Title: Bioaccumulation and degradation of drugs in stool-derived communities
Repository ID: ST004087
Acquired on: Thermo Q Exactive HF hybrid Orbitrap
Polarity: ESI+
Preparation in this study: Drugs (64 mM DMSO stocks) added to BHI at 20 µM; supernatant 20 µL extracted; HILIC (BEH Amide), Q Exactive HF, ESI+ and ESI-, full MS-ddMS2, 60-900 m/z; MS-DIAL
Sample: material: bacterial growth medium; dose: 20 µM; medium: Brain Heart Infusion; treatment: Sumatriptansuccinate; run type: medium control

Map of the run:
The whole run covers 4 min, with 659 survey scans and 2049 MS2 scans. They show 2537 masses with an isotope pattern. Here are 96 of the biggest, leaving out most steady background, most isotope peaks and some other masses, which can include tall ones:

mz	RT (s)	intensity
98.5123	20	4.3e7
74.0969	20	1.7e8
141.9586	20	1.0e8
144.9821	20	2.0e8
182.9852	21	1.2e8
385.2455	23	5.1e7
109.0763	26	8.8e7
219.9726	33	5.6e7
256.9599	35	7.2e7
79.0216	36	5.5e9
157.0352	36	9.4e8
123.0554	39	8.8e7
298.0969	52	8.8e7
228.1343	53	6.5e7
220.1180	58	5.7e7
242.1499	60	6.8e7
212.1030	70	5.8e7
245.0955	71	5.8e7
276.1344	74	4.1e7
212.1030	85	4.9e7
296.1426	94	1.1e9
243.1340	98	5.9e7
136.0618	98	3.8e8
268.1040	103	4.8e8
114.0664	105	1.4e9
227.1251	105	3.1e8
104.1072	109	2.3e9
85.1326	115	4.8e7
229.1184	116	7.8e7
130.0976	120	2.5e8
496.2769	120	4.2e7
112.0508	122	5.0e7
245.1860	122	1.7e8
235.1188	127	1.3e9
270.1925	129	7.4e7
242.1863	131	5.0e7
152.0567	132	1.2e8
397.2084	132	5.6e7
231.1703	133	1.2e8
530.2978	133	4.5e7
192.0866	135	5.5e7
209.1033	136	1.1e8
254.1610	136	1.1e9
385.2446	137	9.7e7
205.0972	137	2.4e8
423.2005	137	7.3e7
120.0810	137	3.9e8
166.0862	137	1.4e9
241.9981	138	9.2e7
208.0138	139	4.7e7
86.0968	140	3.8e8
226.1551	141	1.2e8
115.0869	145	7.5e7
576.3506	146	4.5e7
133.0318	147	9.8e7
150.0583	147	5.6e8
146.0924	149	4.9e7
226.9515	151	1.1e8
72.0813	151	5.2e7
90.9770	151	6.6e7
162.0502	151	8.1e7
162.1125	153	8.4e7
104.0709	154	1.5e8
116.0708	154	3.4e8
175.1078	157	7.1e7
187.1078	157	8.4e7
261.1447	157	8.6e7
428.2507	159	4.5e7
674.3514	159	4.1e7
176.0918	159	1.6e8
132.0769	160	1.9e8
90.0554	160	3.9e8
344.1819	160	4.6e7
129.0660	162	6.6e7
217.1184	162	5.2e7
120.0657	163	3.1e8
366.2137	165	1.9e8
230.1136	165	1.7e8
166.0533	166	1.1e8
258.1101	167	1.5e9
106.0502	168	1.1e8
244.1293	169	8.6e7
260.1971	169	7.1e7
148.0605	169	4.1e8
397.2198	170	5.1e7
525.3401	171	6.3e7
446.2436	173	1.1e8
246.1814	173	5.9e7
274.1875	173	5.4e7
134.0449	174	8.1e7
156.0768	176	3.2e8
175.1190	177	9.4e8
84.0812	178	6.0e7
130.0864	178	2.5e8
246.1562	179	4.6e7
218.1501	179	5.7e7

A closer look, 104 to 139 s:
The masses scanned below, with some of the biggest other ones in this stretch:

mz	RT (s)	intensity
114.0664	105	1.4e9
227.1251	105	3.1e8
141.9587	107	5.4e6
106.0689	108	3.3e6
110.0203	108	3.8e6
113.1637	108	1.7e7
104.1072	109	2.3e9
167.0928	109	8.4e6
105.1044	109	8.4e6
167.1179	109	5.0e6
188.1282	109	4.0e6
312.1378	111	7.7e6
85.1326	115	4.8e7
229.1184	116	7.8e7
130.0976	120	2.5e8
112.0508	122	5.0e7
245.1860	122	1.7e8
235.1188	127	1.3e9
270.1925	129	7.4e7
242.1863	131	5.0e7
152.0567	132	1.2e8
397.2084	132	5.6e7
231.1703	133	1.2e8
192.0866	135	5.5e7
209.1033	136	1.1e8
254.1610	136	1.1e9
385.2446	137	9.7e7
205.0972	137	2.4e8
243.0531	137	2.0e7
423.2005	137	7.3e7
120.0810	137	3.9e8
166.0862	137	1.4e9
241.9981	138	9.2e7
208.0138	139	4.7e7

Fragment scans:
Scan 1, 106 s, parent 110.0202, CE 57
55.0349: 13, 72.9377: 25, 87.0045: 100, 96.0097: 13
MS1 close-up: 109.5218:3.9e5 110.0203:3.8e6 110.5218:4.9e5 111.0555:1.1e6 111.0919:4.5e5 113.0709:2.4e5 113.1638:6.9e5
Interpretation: Likely inorganic or metal-containing ion. A better scan would help confirm this. (p = 0.90)

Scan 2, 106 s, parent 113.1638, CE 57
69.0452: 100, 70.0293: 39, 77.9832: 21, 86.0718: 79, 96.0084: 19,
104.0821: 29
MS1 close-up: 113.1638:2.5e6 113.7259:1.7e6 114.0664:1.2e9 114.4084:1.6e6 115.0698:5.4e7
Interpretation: Unknown.

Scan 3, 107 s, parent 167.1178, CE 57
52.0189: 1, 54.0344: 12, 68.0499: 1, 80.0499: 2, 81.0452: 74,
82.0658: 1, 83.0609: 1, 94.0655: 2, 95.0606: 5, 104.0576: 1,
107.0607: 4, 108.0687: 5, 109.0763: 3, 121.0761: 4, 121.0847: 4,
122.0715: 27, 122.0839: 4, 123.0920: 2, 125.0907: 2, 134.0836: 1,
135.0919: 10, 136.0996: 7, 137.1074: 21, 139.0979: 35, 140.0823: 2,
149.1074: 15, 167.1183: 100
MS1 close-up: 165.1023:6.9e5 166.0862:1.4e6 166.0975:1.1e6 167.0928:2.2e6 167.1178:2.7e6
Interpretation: Mass differences fit H2O to 149.1074, CH2O to 137.1074, CH4O to 135.0919. Assigned ions: 137.1074 C8H13N2+, 81.0452 C4H5N2+. C9H15N2O+; most likely C9H14N2O as [M+H]+. No structure assigned. (p = 0.82)

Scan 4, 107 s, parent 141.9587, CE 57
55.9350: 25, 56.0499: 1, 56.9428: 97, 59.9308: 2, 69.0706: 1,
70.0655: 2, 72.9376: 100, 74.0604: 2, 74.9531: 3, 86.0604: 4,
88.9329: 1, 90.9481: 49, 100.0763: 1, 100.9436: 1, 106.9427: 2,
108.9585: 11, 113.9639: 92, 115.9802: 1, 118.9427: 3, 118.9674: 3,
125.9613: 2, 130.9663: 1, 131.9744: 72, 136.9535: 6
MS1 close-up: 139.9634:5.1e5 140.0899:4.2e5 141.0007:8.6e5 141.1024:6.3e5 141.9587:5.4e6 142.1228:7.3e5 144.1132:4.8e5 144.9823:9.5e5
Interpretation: Likely inorganic or metal-containing ion. (p = 0.80)

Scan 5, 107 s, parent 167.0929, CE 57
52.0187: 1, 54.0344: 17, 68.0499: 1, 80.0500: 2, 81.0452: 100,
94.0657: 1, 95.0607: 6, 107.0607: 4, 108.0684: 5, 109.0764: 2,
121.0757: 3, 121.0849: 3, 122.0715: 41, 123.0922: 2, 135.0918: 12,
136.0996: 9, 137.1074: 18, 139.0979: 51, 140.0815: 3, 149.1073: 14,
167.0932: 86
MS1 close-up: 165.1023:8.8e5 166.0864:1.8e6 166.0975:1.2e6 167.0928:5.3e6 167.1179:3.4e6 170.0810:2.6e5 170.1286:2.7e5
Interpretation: Mass differences fit CO to 139.0979, CH3NO to 122.0715. Assigned ions: 139.0979 C6H11N4+, 122.0715 C6H8N3+, 107.0607 C6H7N2+, 95.0607 C5H7N2+, 81.0452 C4H5N2+, 54.0344 C3H4N+. Tentatively 4-amino-5-formamidomethyl-2-methylpyrimidine, Cc1ncc(CNC=O)c(N)n1 (C7H10N4O, [M+H]+). (p = 0.65).
Candidates for C7H10N4O [M+H]+, with the chance of each:
4-amino-5-formamidomethyl-2-methylpyrimidine, Cc1ncc(CNC=O)c(N)n1: 0.65
other: 0.35

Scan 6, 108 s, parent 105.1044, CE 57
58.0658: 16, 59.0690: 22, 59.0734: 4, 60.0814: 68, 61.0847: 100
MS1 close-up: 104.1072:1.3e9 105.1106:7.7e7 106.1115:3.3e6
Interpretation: Low-mass fragments fit 60.0814 C3H10N+, 58.0658 C3H8N+. The spectrum may be mixed.

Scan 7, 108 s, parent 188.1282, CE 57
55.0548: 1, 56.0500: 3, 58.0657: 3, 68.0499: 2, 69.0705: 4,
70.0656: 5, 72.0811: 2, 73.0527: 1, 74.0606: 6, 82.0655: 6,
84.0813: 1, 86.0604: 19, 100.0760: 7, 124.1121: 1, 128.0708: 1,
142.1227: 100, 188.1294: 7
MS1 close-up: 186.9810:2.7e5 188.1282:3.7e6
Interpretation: Mass differences fit CH2O2 to 142.1227. Assigned ions: 142.1227 C8H16NO+, 86.0604 C4H8NO+. [M+H]+ of C9H17NO3; probably 4-methyl-2-(2-oxopropylamino)pentanoic acid, CC(=O)CNC(CC(C)C)C(=O)O or a near isomer. (p = 0.75)

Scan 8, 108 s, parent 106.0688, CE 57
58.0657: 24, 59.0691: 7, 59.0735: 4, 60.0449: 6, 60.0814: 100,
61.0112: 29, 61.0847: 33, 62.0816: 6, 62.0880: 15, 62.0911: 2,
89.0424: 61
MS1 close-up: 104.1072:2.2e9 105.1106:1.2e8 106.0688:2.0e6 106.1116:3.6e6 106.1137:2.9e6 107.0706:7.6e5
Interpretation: Mass differences fit NH3 to 89.0424. Low-mass fragments fit 60.0814 C3H10N+, 58.0657 C3H8N+. The spectrum may be mixed.

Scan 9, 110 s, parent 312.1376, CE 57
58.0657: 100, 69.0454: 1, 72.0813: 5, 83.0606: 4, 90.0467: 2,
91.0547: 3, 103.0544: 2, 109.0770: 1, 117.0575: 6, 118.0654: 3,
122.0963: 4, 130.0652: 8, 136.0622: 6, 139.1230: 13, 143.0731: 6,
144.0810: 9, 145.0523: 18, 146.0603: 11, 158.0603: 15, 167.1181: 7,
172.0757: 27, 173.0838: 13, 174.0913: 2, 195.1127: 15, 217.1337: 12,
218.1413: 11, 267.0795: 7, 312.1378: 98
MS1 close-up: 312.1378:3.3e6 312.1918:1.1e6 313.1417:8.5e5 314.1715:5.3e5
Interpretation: C14H22N3O3S+; most likely C14H21N3O3S as [M+H]+. No structure assigned. (p = 0.86). Class: Indoles and derivatives.
Candidates for C14H21N3O3S [M+H]+, with the chance of each:
CNS(=O)(=O)Cc1cc(O)c2[nH]cc(CCN(C)C)c2c1 (in silico): 0.09
CNS(=O)(=O)Cc1ccc2c(c1)c(CCN(C)C)cn2O: 0.07
CNS(=O)(=O)Cc1ccc2[nH]cc(CCN(C)C)c2c1O (in silico): 0.05
CNS(=O)(=O)Cc1ccc2[nH]c(O)c(CCN(C)C)c2c1: 0.03
other: 0.76

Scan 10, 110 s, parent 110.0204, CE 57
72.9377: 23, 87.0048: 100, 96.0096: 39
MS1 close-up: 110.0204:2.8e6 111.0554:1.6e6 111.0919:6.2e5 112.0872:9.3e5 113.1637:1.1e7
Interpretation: Likely inorganic or metal-containing ion. (p = 0.92)

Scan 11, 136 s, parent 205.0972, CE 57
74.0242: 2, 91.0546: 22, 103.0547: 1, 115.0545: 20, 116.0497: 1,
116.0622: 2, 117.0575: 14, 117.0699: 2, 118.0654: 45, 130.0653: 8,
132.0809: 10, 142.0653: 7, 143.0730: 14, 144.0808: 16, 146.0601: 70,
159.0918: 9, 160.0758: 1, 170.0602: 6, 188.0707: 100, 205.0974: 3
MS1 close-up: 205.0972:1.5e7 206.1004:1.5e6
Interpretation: Neutral losses: H3N (ammonia) to 188.0707. Tryptophan, C11H12N2O2, [M+H]+, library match (level 2). SMILES NC(Cc1c[nH]c2ccccc12)C(=O)O No standard was run, so an isomer is possible. Compound class: Organoheterocyclic compounds / Indoles and derivatives.

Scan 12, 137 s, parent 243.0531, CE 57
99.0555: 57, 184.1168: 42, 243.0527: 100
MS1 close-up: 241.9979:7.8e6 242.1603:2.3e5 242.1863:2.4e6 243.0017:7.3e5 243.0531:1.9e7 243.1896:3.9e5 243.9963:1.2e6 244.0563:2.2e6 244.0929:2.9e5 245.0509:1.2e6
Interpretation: Appears at about the same time as scan 11, and the two masses fit one molecule, C11H12N2O2, as [M+H]+ there and [M+K]+ here. [M+K]+ of C11H12N2O2, probably Tryptophan, NC(Cc1c[nH]c2ccccc12)C(=O)O. (p = 0.79) Class: Indoles and derivatives. This ion alone may not settle the call.

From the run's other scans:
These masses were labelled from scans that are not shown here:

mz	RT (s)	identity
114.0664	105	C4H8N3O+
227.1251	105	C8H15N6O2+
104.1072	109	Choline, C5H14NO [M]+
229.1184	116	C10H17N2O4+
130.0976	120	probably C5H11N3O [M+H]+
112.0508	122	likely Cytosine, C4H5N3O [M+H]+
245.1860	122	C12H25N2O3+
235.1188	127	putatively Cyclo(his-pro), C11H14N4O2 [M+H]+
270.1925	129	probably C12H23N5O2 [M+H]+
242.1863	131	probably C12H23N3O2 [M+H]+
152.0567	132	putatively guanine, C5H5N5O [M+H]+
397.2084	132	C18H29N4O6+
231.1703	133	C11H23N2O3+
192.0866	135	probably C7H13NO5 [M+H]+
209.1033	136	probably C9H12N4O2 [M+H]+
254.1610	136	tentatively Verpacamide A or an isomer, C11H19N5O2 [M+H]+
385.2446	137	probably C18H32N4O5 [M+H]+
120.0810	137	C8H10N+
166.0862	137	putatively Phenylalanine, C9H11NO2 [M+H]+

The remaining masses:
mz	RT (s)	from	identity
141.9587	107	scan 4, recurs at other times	probably an inorganic or metal-containing ion (perhaps background, or a peak's tail)
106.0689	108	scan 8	no label
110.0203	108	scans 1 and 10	probably an inorganic or metal-containing ion
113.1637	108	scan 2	no label
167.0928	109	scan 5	tentatively 4-amino-5-formamidomethyl-2-methylpyrimidine, C7H10N4O [M+H]+
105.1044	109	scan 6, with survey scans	probably an isotope peak of 104.1072
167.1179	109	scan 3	probably C9H14N2O [M+H]+
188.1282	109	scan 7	likely 4-methyl-2-(2-oxopropylamino)pentanoic acid or an isomer, C9H17NO3 [M+H]+
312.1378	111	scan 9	probably C14H21N3O3S [M+H]+
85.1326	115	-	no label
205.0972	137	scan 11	putatively Tryptophan, C11H12N2O2 [M+H]+
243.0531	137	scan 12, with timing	probably [M+K]+ of the molecule that gives 205.0972 (putatively Tryptophan)
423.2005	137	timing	probably [M+K]+ of the molecule that gives 385.2446 (C18H32N4O5)
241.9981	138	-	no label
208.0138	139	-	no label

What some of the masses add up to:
- At 137 s, 2 masses probably come from one molecule, C18H32N4O5: 385.2446 [M+H]+ and 423.2005 [M+K]+.
- At 137 s, 2 masses probably come from one molecule, putatively Tryptophan (C11H12N2O2): 205.0972 [M+H]+ and 243.0531 [M+K]+.